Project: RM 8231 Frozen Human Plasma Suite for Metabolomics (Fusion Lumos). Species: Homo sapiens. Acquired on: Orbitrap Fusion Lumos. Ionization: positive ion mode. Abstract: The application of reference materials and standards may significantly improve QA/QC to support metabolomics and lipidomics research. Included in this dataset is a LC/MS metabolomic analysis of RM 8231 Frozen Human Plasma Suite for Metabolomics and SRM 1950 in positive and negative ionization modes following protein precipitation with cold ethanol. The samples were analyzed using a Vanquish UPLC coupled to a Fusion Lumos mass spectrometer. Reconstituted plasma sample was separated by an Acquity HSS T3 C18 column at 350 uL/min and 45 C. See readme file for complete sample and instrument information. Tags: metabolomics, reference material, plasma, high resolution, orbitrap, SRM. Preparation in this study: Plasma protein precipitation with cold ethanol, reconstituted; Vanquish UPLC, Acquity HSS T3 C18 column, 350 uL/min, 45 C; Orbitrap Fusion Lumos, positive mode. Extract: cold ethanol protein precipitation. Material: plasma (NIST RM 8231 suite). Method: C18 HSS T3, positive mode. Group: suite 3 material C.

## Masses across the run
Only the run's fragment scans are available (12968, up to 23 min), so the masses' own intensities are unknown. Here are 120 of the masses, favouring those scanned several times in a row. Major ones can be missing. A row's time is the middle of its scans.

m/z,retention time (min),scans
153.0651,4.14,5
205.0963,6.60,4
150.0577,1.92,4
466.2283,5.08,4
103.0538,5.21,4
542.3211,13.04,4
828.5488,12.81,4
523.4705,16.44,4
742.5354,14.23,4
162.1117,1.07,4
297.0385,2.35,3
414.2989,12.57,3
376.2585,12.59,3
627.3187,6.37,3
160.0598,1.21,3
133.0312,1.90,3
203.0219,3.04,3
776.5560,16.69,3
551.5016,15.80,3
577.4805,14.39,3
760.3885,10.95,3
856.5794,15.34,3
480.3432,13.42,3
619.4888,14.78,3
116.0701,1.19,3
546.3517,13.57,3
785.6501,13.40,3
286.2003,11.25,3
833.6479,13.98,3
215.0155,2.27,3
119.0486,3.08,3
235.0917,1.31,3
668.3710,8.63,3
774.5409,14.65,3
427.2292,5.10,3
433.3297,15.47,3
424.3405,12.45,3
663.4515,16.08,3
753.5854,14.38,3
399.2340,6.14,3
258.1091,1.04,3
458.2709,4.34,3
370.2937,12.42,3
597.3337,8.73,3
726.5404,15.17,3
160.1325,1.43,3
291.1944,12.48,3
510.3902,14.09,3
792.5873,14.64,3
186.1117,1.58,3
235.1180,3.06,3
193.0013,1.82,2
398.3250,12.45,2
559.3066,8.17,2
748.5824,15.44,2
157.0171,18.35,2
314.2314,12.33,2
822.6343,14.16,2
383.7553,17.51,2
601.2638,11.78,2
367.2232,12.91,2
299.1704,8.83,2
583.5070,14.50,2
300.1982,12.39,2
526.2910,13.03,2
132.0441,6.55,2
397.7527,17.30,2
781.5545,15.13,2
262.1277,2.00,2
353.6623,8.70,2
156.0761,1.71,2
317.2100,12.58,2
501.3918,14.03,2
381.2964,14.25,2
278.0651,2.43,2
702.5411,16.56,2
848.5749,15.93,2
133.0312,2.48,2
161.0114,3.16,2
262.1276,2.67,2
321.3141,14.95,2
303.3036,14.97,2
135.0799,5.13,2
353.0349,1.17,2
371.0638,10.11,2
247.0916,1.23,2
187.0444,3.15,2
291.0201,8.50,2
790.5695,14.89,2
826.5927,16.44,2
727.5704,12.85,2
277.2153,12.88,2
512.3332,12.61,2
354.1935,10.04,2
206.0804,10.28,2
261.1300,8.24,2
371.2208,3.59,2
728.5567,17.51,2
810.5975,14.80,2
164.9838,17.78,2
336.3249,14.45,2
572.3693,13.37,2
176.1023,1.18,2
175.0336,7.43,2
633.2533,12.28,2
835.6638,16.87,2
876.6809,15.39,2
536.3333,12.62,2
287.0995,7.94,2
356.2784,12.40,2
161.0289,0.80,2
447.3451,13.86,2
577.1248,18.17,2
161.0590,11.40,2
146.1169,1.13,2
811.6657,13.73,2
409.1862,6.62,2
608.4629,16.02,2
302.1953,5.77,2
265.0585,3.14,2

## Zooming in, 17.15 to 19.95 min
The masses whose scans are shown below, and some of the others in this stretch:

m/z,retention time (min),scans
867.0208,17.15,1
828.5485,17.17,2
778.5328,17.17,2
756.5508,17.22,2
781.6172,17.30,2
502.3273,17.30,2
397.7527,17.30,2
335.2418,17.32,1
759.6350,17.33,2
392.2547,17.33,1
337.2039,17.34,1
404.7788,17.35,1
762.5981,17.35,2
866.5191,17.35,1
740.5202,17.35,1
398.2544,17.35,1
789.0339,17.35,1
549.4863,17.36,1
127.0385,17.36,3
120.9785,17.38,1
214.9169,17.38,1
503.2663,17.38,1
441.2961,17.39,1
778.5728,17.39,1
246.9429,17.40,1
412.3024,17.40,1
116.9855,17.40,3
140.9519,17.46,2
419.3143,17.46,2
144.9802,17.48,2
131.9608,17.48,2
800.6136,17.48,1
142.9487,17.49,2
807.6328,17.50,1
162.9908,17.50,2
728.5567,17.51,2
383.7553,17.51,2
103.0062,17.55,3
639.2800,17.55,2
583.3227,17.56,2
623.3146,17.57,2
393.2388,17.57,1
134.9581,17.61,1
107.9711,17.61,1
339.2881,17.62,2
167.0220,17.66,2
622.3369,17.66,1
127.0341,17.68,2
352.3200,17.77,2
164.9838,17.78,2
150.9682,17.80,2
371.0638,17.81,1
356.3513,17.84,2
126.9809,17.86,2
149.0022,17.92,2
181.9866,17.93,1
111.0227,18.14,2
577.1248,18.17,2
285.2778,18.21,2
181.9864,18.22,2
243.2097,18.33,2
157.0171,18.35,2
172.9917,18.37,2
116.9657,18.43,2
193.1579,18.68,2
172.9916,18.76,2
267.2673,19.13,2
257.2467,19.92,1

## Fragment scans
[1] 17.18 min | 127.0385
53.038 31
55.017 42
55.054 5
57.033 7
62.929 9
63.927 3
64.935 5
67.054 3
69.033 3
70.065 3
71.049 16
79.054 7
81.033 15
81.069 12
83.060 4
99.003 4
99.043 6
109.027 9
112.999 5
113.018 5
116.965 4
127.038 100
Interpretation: Composition C6H7O3+; not identified further.
Peaks:
- 127.038 precursor
- 109.027 C6H5O2+ (loss of H2O)
- 99.043 C5H7O2+ (loss of CO)
- 81.033 C5H5O+ (loss of CH2O2)
- 71.049 C4H7O+ (loss of C2O2)
- 69.033 C4H5O+ (loss of C2H2O2)
- 57.033 C3H5O+ (loss of C3H2O2)
- 55.054 C4H7+ (loss of C2O3)
- 55.017 C3H3O+ (loss of C3H4O2)
- 53.038 C4H5+ (loss of C2H2O3)

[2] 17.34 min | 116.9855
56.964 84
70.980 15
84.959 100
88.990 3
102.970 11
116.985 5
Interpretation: Likely inorganic or metal-containing ion.

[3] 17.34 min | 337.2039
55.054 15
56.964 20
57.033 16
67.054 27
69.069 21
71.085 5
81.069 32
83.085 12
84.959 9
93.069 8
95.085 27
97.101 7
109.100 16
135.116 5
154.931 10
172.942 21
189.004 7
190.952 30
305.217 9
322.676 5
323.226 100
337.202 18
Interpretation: By mass alone: 135.116 C10H15+, 109.100 C8H13+, 97.101 C7H13+, 95.085 C7H11+, 93.069 C7H9+, 83.085 C6H11+, 81.069 C6H9+, 71.085 C5H11+, 69.069 C5H9+, 67.054 C5H7+, 57.033 C3H5O+, 55.054 C4H7+. No formula scored well. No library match.

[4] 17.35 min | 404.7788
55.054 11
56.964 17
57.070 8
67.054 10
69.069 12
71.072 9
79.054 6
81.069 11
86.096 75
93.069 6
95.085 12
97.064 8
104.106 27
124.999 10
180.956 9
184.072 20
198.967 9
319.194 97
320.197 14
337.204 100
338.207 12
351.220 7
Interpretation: By mass alone: 104.106 C5H14NO+, 97.064 C6H9O+, 95.085 C7H11+, 93.069 C7H9+, 86.096 C5H12N+, 81.069 C6H9+, 79.054 C6H7+, 69.069 C5H9+, 67.054 C5H7+, 57.070 C4H9+, 55.054 C4H7+. No formula scored well. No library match.

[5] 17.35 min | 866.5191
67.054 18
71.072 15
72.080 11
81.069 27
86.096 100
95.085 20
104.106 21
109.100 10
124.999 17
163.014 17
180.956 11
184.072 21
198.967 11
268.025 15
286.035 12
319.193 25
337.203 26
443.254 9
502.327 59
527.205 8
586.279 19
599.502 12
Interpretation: By mass alone: 109.100 C8H13+, 104.106 C5H14NO+, 95.085 C7H11+, 86.096 C5H12N+, 81.069 C6H9+, 72.080 C4H10N+, 67.054 C5H7+. No formula scored well. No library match.

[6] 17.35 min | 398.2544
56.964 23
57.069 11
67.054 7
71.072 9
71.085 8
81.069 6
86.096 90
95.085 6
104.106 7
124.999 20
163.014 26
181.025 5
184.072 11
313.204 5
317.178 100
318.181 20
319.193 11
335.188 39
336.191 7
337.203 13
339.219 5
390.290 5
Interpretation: By mass alone: 104.106 C5H14NO+, 95.085 C7H11+, 86.096 C5H12N+, 81.069 C6H9+, 71.085 C5H11+, 67.054 C5H7+, 57.069 C4H9+. No formula scored well. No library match.

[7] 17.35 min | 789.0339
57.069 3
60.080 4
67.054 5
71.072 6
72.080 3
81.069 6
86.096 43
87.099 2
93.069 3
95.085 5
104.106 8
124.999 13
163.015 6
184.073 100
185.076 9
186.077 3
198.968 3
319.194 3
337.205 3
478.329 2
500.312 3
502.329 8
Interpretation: By mass alone: 104.106 C5H14NO+, 95.085 C7H11+, 86.096 C5H12N+, 81.069 C6H9+. No formula scored well. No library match.

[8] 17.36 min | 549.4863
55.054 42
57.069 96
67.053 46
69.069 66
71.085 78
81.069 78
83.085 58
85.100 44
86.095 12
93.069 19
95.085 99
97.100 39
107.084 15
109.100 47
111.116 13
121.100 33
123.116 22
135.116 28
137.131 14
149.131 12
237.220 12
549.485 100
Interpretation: By mass alone: 149.131 C11H17+, 137.131 C10H17+, 135.116 C10H15+, 123.116 C9H15+, 121.100 C9H13+, 111.116 C8H15+, 109.100 C8H13+, 107.084 C8H11+, 97.100 C7H13+, 95.085 C7H11+, 93.069 C7H9+, 86.095 C5H12N+, 85.100 C6H13+, 83.085 C6H11+, 81.069 C6H9+, 71.085 C5H11+, 69.069 C5H9+, 67.053 C5H7+, 57.069 C4H9+, 55.054 C4H7+. No formula scored well. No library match.

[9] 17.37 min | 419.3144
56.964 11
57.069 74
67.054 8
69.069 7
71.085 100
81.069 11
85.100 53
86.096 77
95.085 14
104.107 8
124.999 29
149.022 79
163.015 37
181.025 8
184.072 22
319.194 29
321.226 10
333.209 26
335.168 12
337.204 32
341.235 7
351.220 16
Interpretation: By mass alone: 104.107 C5H14NO+, 95.085 C7H11+, 86.096 C5H12N+, 85.100 C6H13+, 81.069 C6H9+, 71.085 C5H11+, 69.069 C5H9+, 67.054 C5H7+, 57.069 C4H9+. No formula scored well. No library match.

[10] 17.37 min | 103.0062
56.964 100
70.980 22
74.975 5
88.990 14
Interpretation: Likely calcium adduct ion: CaC2H7O2+.

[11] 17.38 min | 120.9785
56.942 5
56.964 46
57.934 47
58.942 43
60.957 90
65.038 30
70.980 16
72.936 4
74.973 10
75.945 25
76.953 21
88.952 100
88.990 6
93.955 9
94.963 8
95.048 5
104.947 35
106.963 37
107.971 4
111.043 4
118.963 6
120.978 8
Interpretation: Likely inorganic or metal-containing ion.

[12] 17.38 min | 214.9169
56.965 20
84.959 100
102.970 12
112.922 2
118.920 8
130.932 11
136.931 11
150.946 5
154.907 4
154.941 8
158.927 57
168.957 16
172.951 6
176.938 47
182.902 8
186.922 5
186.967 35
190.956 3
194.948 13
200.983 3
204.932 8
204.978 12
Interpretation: Likely inorganic or metal-containing ion.

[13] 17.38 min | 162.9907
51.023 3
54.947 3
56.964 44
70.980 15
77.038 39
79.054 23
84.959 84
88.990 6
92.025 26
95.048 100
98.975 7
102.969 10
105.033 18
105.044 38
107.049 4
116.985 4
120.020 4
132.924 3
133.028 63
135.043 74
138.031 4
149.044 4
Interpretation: Likely calcium adduct ion: CaC3H7O5+.

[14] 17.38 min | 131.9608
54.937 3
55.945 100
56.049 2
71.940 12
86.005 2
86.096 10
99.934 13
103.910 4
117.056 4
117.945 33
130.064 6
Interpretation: Likely inorganic or metal-containing ion. A better scan would help confirm this.

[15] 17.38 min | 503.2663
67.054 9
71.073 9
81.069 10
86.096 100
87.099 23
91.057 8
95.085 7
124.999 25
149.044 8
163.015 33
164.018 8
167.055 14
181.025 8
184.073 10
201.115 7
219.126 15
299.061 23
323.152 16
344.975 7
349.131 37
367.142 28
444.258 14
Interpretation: By mass alone: 167.055 C6H7N4O2+, 149.044 C6H5N4O+, 95.085 C7H11+, 86.096 C5H12N+, 81.069 C6H9+, 67.054 C5H7+. No formula scored well. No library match.

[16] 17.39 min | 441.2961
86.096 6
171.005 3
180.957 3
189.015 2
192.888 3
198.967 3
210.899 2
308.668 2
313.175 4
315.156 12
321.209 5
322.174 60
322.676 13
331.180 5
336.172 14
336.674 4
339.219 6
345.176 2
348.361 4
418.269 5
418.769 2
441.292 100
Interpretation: Ion formula probably C26H42NaO4+.

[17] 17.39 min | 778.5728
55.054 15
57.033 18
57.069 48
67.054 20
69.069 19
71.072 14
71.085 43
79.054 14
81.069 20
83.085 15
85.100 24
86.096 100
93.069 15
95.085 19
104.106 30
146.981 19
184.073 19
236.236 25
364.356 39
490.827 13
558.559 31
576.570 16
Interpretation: By mass alone: 104.106 C5H14NO+, 95.085 C7H11+, 93.069 C7H9+, 86.096 C5H12N+, 85.100 C6H13+, 83.085 C6H11+, 81.069 C6H9+, 79.054 C6H7+, 71.085 C5H11+, 69.069 C5H9+, 67.054 C5H7+, 57.069 C4H9+, 57.033 C3H5O+, 55.054 C4H7+. No formula scored well. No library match.

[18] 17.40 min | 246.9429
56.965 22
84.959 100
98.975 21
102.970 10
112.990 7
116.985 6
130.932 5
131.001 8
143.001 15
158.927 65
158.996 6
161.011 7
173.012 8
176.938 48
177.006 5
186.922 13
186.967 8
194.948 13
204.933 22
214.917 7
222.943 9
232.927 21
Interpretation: Likely inorganic or metal-containing ion.

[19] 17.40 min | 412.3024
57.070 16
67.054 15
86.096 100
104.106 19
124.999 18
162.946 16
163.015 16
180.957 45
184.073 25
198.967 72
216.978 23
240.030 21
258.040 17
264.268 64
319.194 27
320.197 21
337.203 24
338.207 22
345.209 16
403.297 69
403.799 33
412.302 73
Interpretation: By mass alone: 104.106 C5H14NO+, 86.096 C5H12N+, 67.054 C5H7+, 57.070 C4H9+. No formula scored well. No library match.

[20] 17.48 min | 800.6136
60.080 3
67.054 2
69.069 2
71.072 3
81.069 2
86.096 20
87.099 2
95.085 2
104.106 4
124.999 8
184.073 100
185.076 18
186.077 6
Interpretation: Composition C45H87NO8P+; not identified further. Class: Glycerophospholipids.
Peaks:
- 184.073 C5H15NO4P+
- 124.999 C2H6O4P+
- 104.106 C5H14NO+
- 86.096 C5H12N+

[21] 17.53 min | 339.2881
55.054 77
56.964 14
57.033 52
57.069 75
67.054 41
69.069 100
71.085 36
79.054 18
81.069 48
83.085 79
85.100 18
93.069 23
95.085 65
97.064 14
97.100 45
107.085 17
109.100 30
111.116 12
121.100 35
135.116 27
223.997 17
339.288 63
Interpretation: C21H39O3+; most likely C21H40O4 as [M+H-H2O]+. No structure assigned. Class: Glycerolipids.
Peaks:
- 339.288 precursor
- 135.116 C10H15+
- 121.100 C9H13+
- 111.116 C8H15+
- 109.100 C8H13+
- 107.085 C8H11+
- 97.100 C7H13+
- 97.064 C6H9O+
- 95.085 C7H11+
- 93.069 C7H9+
- 85.100 C6H13+
- 83.085 C6H11+
- 81.069 C6H9+
- 79.054 C6H7+
- 71.085 C5H11+
- 69.069 C5H9+
- 67.054 C5H7+
- 57.069 C4H9+
- 57.033 C3H5O+
- 55.054 C4H7+

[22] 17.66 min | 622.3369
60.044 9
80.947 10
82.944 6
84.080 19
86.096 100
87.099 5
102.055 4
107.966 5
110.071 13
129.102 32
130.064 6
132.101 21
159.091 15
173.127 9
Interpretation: Ion formula probably C37H44N5O4+.
Peaks:
- 173.127 C8H17N2O2+
- 159.091 C10H11N2+
- 132.101 C6H14NO2+
- 130.064 C9H8N+
- 129.102 C6H13N2O+
- 110.071 C5H8N3+
- 102.055 C4H8NO2+
- 86.096 C5H12N+
- 84.080 C5H10N+
- 60.044 C2H6NO+

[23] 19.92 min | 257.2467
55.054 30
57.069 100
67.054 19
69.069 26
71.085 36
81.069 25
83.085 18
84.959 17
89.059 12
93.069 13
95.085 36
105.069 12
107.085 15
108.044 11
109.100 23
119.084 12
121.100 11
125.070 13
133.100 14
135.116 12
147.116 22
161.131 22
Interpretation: C16H33O2+; most likely C16H32O2 as [M+H]+. No structure assigned. Class: Fatty Acyls.
Peaks:
- 135.116 C10H15+
- 121.100 C9H13+
- 109.100 C8H13+
- 107.085 C8H11+
- 95.085 C7H11+
- 93.069 C7H9+
- 83.085 C6H11+
- 81.069 C6H9+
- 71.085 C5H11+
- 69.069 C5H9+
- 67.054 C5H7+
- 57.069 C4H9+
- 55.054 C4H7+
Candidates for C16H32O2 [M+H]+, with the chance of each:
- 0.28 Palmitic acid, CCCCCCCCCCCCCCCC(=O)O
- 0.72 none of these

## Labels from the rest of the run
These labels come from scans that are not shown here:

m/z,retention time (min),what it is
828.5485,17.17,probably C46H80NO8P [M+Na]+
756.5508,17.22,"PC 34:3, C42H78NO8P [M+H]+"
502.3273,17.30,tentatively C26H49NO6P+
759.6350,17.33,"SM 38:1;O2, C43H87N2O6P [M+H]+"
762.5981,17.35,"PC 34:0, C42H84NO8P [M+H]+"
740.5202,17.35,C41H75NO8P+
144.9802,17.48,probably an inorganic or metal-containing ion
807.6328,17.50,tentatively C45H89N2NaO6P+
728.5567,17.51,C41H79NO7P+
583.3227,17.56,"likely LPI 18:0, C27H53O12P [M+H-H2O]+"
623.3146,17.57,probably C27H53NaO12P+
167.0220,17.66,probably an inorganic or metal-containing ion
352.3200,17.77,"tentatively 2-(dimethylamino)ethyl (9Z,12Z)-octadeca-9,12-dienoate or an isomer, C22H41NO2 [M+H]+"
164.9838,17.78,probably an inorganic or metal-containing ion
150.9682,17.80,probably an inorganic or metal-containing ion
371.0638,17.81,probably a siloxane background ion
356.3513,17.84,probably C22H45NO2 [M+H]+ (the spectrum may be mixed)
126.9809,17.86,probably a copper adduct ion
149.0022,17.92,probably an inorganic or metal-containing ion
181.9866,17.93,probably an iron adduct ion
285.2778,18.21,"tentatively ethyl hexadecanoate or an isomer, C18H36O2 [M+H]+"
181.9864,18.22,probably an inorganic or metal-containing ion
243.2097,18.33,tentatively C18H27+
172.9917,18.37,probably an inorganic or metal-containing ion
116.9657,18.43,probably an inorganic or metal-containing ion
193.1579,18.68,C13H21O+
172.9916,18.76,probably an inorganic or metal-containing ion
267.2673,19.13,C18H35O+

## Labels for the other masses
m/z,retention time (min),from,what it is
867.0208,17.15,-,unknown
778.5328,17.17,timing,probably [M+Na]+ of the molecule that gives 756.5508 (PC 34:3)
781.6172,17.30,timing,probably [M+Na]+ of the molecule that gives 759.6350 (SM 38:1;O2)
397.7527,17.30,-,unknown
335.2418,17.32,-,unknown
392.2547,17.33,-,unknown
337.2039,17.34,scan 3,unknown
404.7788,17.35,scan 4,unknown
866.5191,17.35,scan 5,unknown
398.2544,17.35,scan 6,unknown
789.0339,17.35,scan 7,unknown
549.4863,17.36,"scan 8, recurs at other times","unknown (perhaps background, or a peak's tail)"
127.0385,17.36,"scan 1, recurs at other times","C6H7O3+ (perhaps background, or a peak's tail)"
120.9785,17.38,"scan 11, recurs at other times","probably an inorganic or metal-containing ion (perhaps background, or a peak's tail)"
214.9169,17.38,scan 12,probably an inorganic or metal-containing ion
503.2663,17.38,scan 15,unknown
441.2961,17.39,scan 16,tentatively C26H42NaO4+
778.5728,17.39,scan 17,unknown
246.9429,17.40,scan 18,probably an inorganic or metal-containing ion
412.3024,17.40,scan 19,unknown
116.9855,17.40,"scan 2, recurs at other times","probably an inorganic or metal-containing ion (perhaps background, or a peak's tail)"
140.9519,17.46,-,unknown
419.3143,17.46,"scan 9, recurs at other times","unknown (perhaps background, or a peak's tail)"
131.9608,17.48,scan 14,probably an inorganic or metal-containing ion
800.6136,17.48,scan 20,C45H87NO8P+
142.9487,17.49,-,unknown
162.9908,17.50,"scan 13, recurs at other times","probably a calcium adduct ion (perhaps background, or a peak's tail)"
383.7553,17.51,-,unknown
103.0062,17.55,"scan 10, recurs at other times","probably a calcium adduct ion (perhaps background, or a peak's tail)"
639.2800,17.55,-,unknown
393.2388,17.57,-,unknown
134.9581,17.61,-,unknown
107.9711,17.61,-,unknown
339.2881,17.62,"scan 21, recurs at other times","probably C21H40O4 [M+H-H2O]+ (perhaps background, or a peak's tail)"
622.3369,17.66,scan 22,tentatively C37H44N5O4+
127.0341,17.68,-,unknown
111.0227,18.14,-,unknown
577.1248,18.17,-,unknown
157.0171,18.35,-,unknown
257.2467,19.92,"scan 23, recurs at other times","probably C16H32O2 [M+H]+ (perhaps background, or a peak's tail)"

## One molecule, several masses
- At 17.22 min, 2 masses probably come from one molecule, PC 34:3 (C42H78NO8P): 756.5508 [M+H]+ and 778.5328 [M+Na]+.
- At 17.33 min, 2 masses probably come from one molecule, SM 38:1;O2 (C43H87N2O6P): 759.6350 [M+H]+ and 781.6172 [M+Na]+.